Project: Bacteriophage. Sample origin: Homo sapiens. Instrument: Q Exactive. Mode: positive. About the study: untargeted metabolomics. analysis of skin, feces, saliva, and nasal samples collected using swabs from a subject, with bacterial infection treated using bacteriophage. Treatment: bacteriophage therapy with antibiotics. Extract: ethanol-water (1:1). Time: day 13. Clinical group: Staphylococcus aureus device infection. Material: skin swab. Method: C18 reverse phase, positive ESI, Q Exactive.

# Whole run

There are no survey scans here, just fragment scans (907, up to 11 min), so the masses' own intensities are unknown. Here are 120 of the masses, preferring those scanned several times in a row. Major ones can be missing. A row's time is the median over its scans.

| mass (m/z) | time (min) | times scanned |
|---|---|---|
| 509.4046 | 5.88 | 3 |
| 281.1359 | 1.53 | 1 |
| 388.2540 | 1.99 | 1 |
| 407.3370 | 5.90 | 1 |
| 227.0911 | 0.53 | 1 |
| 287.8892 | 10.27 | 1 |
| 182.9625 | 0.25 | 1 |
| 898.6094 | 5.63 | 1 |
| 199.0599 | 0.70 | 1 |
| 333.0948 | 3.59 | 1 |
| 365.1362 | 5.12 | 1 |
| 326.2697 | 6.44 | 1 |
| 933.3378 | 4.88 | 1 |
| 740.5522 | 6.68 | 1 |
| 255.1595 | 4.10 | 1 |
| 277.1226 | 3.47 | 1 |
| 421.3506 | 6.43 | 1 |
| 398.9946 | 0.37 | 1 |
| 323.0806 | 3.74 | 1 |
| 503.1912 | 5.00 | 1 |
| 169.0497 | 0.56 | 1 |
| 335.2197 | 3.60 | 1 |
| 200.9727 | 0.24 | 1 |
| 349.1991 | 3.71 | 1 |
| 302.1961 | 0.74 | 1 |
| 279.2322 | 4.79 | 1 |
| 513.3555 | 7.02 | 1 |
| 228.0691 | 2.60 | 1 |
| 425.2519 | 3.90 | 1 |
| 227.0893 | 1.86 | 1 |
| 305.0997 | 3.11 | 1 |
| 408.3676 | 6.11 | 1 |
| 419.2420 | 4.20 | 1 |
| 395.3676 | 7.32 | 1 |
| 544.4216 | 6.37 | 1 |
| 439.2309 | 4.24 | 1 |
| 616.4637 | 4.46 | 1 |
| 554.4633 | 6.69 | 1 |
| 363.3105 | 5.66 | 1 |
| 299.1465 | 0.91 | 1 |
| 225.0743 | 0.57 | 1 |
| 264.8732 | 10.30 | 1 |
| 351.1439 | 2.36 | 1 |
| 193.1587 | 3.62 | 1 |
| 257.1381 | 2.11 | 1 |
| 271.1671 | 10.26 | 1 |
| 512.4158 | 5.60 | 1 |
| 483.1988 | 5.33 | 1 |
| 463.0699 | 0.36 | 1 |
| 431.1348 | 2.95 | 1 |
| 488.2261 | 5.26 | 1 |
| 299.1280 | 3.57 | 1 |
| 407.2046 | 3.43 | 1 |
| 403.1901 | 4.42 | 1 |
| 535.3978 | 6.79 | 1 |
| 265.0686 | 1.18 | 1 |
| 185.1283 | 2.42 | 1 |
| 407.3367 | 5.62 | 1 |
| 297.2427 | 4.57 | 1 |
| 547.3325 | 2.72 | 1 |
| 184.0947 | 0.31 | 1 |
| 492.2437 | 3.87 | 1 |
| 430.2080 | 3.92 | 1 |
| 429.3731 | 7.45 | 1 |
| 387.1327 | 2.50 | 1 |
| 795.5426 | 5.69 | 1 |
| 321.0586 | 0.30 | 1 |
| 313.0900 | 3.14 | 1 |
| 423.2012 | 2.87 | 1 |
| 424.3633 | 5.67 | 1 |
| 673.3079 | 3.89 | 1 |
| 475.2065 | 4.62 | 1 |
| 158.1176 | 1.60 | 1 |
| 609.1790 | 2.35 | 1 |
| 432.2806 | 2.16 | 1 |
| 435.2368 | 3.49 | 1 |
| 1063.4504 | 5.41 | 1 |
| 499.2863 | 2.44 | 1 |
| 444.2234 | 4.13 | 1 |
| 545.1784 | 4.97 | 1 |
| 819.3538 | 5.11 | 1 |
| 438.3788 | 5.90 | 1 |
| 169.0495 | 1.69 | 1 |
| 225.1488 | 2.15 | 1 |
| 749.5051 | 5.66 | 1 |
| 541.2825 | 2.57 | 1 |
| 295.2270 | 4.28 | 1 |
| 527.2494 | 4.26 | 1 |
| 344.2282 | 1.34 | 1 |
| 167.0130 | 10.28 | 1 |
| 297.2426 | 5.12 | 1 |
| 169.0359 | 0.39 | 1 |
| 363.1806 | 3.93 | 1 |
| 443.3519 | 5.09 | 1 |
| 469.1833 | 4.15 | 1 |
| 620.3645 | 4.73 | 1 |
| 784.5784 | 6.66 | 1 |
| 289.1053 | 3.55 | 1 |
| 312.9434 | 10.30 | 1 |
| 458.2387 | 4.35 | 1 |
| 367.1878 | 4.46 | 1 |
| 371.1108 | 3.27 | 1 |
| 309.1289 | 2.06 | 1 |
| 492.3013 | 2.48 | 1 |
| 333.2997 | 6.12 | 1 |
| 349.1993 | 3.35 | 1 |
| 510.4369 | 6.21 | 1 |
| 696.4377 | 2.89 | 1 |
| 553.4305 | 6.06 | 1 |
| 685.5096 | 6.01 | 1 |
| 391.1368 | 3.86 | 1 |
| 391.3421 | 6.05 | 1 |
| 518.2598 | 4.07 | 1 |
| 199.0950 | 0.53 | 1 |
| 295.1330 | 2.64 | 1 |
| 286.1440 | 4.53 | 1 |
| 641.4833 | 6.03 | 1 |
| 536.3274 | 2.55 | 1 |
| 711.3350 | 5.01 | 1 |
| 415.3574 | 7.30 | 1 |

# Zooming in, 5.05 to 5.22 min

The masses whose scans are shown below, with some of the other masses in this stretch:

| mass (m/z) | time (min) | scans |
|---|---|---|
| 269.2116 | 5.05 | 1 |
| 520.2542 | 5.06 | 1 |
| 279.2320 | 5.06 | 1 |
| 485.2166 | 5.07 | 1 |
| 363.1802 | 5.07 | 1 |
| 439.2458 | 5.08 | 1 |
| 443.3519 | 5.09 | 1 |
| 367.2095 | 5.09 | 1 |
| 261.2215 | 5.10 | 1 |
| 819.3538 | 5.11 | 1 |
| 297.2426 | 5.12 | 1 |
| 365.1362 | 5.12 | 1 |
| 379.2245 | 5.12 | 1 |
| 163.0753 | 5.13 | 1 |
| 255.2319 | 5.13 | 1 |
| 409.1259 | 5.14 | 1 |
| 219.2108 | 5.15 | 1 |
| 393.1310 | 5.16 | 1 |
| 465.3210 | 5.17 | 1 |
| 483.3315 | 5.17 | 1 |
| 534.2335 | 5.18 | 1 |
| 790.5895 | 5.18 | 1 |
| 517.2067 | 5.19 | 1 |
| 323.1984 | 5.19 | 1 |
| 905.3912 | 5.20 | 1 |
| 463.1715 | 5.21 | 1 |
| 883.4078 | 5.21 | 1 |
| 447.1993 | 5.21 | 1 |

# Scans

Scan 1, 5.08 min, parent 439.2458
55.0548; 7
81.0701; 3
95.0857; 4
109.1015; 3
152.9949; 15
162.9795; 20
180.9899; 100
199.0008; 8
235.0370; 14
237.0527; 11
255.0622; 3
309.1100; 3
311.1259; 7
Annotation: C20H40O8P+; most likely C20H39O8P as [M+H]+. No structure assigned. Confidence 0.79.
Fragment ions: 55.0548 C4H7+; 152.9949 C3H6O5P+; 162.9795 C4H4O5P+; 180.9899 C4H6O6P+; 199.0008 C4H8O7P+; 235.0370 C8H12O6P+; 237.0527 C8H14O6P+; 311.1259 C12H24O7P+
Structure candidates for C20H39O8P [M+H]+, most likely first: 12% CCCCOC(=O)C(CC(=O)OCCCCO)P(=O)(OCCCC)OCCCC (in silico); 3% CCCCOC(=O)C(CC(=O)OCC(O)CC)P(=O)(OCCCC)OCCCC (in silico); 85% something else

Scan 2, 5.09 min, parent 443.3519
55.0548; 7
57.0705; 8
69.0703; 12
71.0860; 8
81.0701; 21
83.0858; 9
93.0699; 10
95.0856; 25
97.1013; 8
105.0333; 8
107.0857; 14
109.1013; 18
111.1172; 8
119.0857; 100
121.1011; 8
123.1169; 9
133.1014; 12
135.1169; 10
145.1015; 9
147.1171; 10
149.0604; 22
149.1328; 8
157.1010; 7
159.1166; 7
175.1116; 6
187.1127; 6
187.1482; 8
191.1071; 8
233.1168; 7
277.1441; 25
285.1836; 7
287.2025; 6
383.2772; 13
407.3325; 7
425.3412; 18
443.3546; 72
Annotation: Ion formula C29H47O3+; adduct and structure open. Confidence 1.00.
Fragment ions: 55.0548 C4H7+; 57.0705 C4H9+; 69.0703 C5H9+; 71.0860 C5H11+; 81.0701 C6H9+; 83.0858 C6H11+; 93.0699 C7H9+; 95.0856 C7H11+; 97.1013 C7H13+; 105.0333 C7H5O+; 107.0857 C8H11+; 109.1013 C8H13+; 111.1172 C8H15+; 119.0857 C9H11+; 121.1011 C9H13+; 123.1169 C9H15+; 133.1014 C10H13+; 135.1169 C10H15+; 145.1015 C11H13+; 147.1171 C11H15+; 149.0604 C9H9O2+; 149.1328 C11H17+; 157.1010 C12H13+; 159.1166 C12H15+; 175.1116 C12H15O+; 187.1127 C13H15O+; 187.1482 C14H19+; 191.1071 C12H15O2+; 233.1168 C14H17O3+; 407.3325 C29H43O+ (loss of 2 H2O); 425.3412 C29H45O2+ (loss of H2O); 443.3546 precursor

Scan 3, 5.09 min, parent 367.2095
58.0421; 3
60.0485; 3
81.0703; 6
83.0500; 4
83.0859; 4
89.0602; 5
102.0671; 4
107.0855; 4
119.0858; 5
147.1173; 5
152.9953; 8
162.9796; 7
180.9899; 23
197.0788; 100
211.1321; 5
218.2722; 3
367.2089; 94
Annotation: C18H32NaO6+; most likely C18H32O6 as [M+Na]+. No structure assigned. Confidence 0.92.
Fragment ions: 81.0703 C6H9+; 83.0859 C6H11+; 89.0602 C4H9O2+; 107.0855 C8H11+; 119.0858 C9H11+; 147.1173 C11H15+; 197.0788 C8H14NaO4+; 367.2089 precursor

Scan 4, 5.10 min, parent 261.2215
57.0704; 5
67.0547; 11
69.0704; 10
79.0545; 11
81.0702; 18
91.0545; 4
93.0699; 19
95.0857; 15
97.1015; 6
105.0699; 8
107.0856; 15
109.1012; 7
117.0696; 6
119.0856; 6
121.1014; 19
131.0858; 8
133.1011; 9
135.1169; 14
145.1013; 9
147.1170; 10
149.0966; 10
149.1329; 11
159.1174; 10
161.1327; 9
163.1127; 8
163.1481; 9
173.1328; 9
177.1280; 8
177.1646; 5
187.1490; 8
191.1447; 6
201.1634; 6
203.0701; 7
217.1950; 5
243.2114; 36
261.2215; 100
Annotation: Ion formula C18H29O+; adduct and structure open. Confidence 1.00. Class: Fatty Acyls.
Fragment ions: 57.0704 C4H9+; 67.0547 C5H7+; 69.0704 C5H9+; 79.0545 C6H7+; 81.0702 C6H9+; 91.0545 C7H7+; 93.0699 C7H9+; 95.0857 C7H11+; 97.1015 C7H13+; 105.0699 C8H9+; 107.0856 C8H11+; 109.1012 C8H13+; 117.0696 C9H9+; 119.0856 C9H11+; 121.1014 C9H13+; 131.0858 C10H11+; 133.1011 C10H13+; 135.1169 C10H15+; 145.1013 C11H13+; 147.1170 C11H15+; 149.0966 C10H13O+; 149.1329 C11H17+; 159.1174 C12H15+; 161.1327 C12H17+; 163.1127 C11H15O+ (loss of C7H14); 163.1481 C12H19+ (loss of C6H10O); 173.1328 C13H17+ (loss of C5H12O); 177.1280 C12H17O+ (loss of C6H12); 177.1646 C13H21+ (loss of C5H8O); 187.1490 C14H19+ (loss of C4H10O); 201.1634 C15H21+ (loss of C3H8O); 217.1950 C16H25+ (loss of C2H4O); 243.2114 C18H27+ (loss of H2O); 261.2215 precursor

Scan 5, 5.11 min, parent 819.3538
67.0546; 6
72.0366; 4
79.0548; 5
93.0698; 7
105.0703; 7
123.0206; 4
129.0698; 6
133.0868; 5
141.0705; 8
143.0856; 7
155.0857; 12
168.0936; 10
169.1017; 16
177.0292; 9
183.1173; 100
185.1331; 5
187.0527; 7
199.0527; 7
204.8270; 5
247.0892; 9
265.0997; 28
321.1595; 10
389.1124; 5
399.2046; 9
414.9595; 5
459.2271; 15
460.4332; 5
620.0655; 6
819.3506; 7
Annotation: Fragments with one fitting formula: 169.1017 C13H13+, 155.0857 C12H11+, 143.0856 C11H11+, 141.0705 C11H9+, 129.0698 C10H9+, 105.0703 C8H9+, 93.0698 C7H9+, 67.0546 C5H7+.

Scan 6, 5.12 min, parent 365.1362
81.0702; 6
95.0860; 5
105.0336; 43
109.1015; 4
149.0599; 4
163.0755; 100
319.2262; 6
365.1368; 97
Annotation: [M+Na]+ of C20H22O5; best candidate, uncertain: Di(propylene glycol) dibenzoate, CC(COCC(C)OC(=O)c1ccccc1)OC(=O)c1ccccc1. Confidence 0.54.
Fragment ions: 81.0702 C6H9+; 95.0860 C7H11+; 105.0336 C7H5O+; 109.1015 C8H13+; 149.0599 C9H9O2+; 163.0755 C10H11O2+; 365.1368 precursor
Structure candidates for C20H22O5 [M+Na]+, most likely first: 54% Di(propylene glycol) dibenzoate, CC(COCC(C)OC(=O)c1ccccc1)OC(=O)c1ccccc1; 7% 3-(3-benzoyloxypropoxy)propyl benzoate, O=C(OCCCOCCCOC(=O)c1ccccc1)c1ccccc1; 39% something else

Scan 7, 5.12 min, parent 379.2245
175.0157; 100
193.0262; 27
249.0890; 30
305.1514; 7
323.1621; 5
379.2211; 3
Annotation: Tentative formulas, best first: C18H36O6P+, score 0.67; C23H32NaO3+, score 0.12. Top candidate: [M+H]+ of C18H35O6P. Under C18H36O6P+: assigned product ions: 323.1621 C14H28O6P+, 305.1514 C14H26O5P+, 249.0890 C10H18O5P+, 193.0262 C6H10O5P+, 175.0157 C6H8O4P+.

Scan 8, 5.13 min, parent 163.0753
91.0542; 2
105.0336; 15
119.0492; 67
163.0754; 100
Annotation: Ion formula C10H11O2+; adduct and structure open. Confidence 1.00.
Fragment ions: 105.0336 C7H5O+ (loss of C3H6O); 119.0492 C8H7O+ (loss of C2H4O); 163.0754 precursor

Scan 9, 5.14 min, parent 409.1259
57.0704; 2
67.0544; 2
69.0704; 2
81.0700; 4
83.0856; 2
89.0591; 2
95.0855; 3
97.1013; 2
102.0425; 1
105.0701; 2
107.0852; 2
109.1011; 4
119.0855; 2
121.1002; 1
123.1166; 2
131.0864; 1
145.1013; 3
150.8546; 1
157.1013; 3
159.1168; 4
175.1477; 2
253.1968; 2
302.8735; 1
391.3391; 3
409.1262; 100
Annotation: Tentative composition C21H22NaO7+. Confidence 0.61.
Fragment ions: 57.0704 C4H9+; 67.0544 C5H7+; 69.0704 C5H9+; 81.0700 C6H9+; 83.0856 C6H11+; 89.0591 C4H9O2+; 95.0855 C7H11+; 97.1013 C7H13+; 105.0701 C8H9+; 107.0852 C8H11+; 109.1011 C8H13+; 119.0855 C9H11+; 123.1166 C9H15+; 131.0864 C10H11+; 145.1013 C11H13+; 157.1013 C12H13+; 159.1168 C12H15+; 175.1477 C13H19+; 409.1262 precursor

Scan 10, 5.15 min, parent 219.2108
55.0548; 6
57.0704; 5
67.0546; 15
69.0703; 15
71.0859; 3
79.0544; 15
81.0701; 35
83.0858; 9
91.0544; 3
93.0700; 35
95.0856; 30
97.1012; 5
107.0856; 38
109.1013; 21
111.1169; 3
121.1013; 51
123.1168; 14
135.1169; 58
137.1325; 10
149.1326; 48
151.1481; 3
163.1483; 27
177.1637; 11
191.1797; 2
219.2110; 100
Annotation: Ion formula C16H27+; adduct and structure open. Confidence 1.00.
Fragment ions: 55.0548 C4H7+; 57.0704 C4H9+; 67.0546 C5H7+; 69.0703 C5H9+; 71.0859 C5H11+; 79.0544 C6H7+; 81.0701 C6H9+; 83.0858 C6H11+; 91.0544 C7H7+; 93.0700 C7H9+; 95.0856 C7H11+; 97.1012 C7H13+; 107.0856 C8H11+; 109.1013 C8H13+; 111.1169 C8H15+; 121.1013 C9H13+ (loss of C7H14); 123.1168 C9H15+ (loss of C7H12); 135.1169 C10H15+ (loss of C6H12); 137.1325 C10H17+ (loss of C6H10); 149.1326 C11H17+ (loss of C5H10); 151.1481 C11H19+ (loss of C5H8); 163.1483 C12H19+ (loss of C4H8); 177.1637 C13H21+ (loss of C3H6); 219.2110 precursor

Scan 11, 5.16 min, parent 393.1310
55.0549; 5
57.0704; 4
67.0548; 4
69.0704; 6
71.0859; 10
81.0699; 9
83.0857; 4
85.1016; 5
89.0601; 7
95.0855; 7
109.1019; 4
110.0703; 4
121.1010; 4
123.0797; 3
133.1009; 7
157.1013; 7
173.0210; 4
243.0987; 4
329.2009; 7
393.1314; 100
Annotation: C21H22NaO6+; most likely C21H22O6 as [M+Na]+. No structure assigned. Confidence 0.92.
Fragment ions: 55.0549 C4H7+; 57.0704 C4H9+; 67.0548 C5H7+; 69.0704 C5H9+; 71.0859 C5H11+; 81.0699 C6H9+; 83.0857 C6H11+; 85.1016 C6H13+; 95.0855 C7H11+; 109.1019 C8H13+; 121.1010 C9H13+; 123.0797 C8H11O+; 133.1009 C10H13+; 157.1013 C12H13+; 173.0210 C8H6NaO3+; 243.0987 C13H16NaO3+; 393.1314 precursor
Structure candidates for C21H22O6 [M+Na]+, most likely first: 23% Planinin, COc1ccc(C2OCC3C(c4ccc5c(c4)OCO5)OCC23)cc1OC; 9% Ocobullenone, C=CCC12CC3(OCOC3=CC1=O)C(C)C2c1cc(OC)c2c(c1)OCO2; 68% something else

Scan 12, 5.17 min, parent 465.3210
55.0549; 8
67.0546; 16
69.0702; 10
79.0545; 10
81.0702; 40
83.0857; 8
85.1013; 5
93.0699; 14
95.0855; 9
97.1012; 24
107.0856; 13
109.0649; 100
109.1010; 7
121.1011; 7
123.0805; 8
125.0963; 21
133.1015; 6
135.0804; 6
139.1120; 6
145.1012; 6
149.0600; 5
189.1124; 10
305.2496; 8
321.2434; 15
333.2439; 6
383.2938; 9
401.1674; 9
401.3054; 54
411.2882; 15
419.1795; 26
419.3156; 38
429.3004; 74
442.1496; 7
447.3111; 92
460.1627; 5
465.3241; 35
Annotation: Ion formula C27H45O6+; adduct and structure open. Confidence 0.96.
Fragment ions: 55.0549 C4H7+; 67.0546 C5H7+; 69.0702 C5H9+; 79.0545 C6H7+; 81.0702 C6H9+; 83.0857 C6H11+; 85.1013 C6H13+; 93.0699 C7H9+; 95.0855 C7H11+; 97.1012 C7H13+; 107.0856 C8H11+; 109.0649 C7H9O+; 109.1010 C8H13+; 121.1011 C9H13+; 123.0805 C8H11O+; 125.0963 C8H13O+; 133.1015 C10H13+; 135.0804 C9H11O+; 139.1120 C9H15O+; 145.1012 C11H13+; 149.0600 C9H9O2+; 189.1124 C9H17O4+; 321.2434 C20H33O3+; 333.2439 C21H33O3+; 383.2938 C26H39O2+; 401.3054 C26H41O3+ (loss of CH2O2 + H2O); 419.3156 C26H43O4+ (loss of CH2O2); 429.3004 C27H41O4+ (loss of 2 H2O); 447.3111 C27H43O5+ (loss of H2O); 465.3241 precursor

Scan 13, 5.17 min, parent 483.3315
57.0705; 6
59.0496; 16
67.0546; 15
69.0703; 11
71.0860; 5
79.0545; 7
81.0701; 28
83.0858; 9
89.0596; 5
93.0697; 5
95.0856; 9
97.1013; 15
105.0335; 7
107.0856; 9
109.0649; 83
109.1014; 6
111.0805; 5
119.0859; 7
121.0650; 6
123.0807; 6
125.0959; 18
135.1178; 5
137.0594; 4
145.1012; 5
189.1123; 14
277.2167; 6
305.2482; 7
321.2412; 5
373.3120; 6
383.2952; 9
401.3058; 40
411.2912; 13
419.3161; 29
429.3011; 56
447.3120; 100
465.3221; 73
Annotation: Ion formula C27H47O7+; adduct and structure open. Confidence 0.98.
Fragment ions: 57.0705 C4H9+; 59.0496 C3H7O+; 67.0546 C5H7+; 69.0703 C5H9+; 71.0860 C5H11+; 79.0545 C6H7+; 81.0701 C6H9+; 83.0858 C6H11+; 93.0697 C7H9+; 95.0856 C7H11+; 97.1013 C7H13+; 105.0335 C7H5O+; 107.0856 C8H11+; 109.0649 C7H9O+; 109.1014 C8H13+; 111.0805 C7H11O+; 119.0859 C9H11+; 121.0650 C8H9O+; 123.0807 C8H11O+; 125.0959 C8H13O+; 135.1178 C10H15+; 137.0594 C8H9O2+; 145.1012 C11H13+; 189.1123 C9H17O4+; 277.2167 C18H29O2+; 305.2482 C20H33O2+; 373.3120 C25H41O2+; 383.2952 C26H39O2+; 401.3058 C26H41O3+; 411.2912 C27H39O3+; 419.3161 C26H43O4+ (loss of CH2O2 + H2O); 429.3011 C27H41O4+ (loss of 3 H2O); 447.3120 C27H43O5+ (loss of 2 H2O); 465.3221 C27H45O6+ (loss of H2O)

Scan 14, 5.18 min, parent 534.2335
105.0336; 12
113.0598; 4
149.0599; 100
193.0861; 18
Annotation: C27H36NO10+; most likely C27H32O10 as [M+NH4]+. No structure assigned. Confidence 0.96.
Fragment ions: 105.0336 C7H5O+; 149.0599 C9H9O2+; 193.0861 C11H13O3+
Structure candidates for C27H32O10 [M+NH4]+, most likely first: 20% O=C(CCCC(=O)OCCOCCOC(=O)c1ccccc1)OCCOCCOC(=O)c1ccccc1 (in silico); 80% something else

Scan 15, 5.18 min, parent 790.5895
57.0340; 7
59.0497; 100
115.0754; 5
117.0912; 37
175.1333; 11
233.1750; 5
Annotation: [M+NH4]+ of C39H80O14, probably CC(O)COC(C)COC(C)COC(C)COC(C)COC(C)COC(C)COC(C)COC(C)COC(C)COC(C)COC(C)COC(C)CO. Confidence 0.77. Class: Organooxygen compounds.
Fragment ions: 57.0340 C3H5O+; 59.0497 C3H7O+; 115.0754 C6H11O2+; 117.0912 C6H13O2+; 175.1333 C9H19O3+; 233.1750 C12H25O4+
Structure candidates for C39H80O14 [M+NH4]+, most likely first: 77% CC(O)COC(C)COC(C)COC(C)COC(C)COC(C)COC(C)COC(C)COC(C)COC(C)COC(C)COC(C)COC(C)CO; 23% something else

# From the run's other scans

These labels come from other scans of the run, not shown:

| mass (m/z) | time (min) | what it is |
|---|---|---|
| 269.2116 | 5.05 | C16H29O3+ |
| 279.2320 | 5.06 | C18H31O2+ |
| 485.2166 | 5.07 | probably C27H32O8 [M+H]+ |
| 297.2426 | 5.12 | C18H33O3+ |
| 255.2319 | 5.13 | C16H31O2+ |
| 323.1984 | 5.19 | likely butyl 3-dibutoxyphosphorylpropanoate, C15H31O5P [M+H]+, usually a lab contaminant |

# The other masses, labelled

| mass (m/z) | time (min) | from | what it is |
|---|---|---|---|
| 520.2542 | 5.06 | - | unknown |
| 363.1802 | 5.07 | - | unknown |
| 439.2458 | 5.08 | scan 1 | probably C20H39O8P [M+H]+ |
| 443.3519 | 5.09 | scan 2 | C29H47O3+ |
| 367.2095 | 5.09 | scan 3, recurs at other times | probably C18H32O6 [M+Na]+ (perhaps background, or a peak's tail) |
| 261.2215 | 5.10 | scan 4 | C18H29O+ |
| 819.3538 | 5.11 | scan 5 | unknown |
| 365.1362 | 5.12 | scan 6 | tentatively Di(propylene glycol) dibenzoate, C20H22O5 [M+Na]+, usually a lab contaminant |
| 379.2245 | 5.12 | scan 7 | unknown |
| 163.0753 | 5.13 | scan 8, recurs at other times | C10H11O2+ (perhaps background, or a peak's tail) |
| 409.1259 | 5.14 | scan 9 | tentatively C21H22NaO7+ |
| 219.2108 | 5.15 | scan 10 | C16H27+ |
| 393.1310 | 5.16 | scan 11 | probably C21H22O6 [M+Na]+ |
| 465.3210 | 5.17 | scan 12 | C27H45O6+ |
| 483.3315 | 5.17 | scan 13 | C27H47O7+ |
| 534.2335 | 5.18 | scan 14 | probably C27H32O10 [M+NH4]+ |
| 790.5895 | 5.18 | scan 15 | likely CC(O)COC(C)COC(C)COC(C)COC(C)COC(C)COC(C)COC(C)COC(C)COC(C)COC(C)COC(C)COC(C)CO, C39H80O14 [M+NH4]+, usually a lab contaminant |
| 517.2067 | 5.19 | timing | probably [M+H]+ of the molecule that gives 534.2335 (C27H32O10) |
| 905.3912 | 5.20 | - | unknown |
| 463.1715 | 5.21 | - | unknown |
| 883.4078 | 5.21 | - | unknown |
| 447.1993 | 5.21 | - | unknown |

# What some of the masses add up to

- At 5.18 min, 2 masses probably come from one molecule, C27H32O10: 534.2335 [M+NH4]+ and 517.2067 [M+H]+.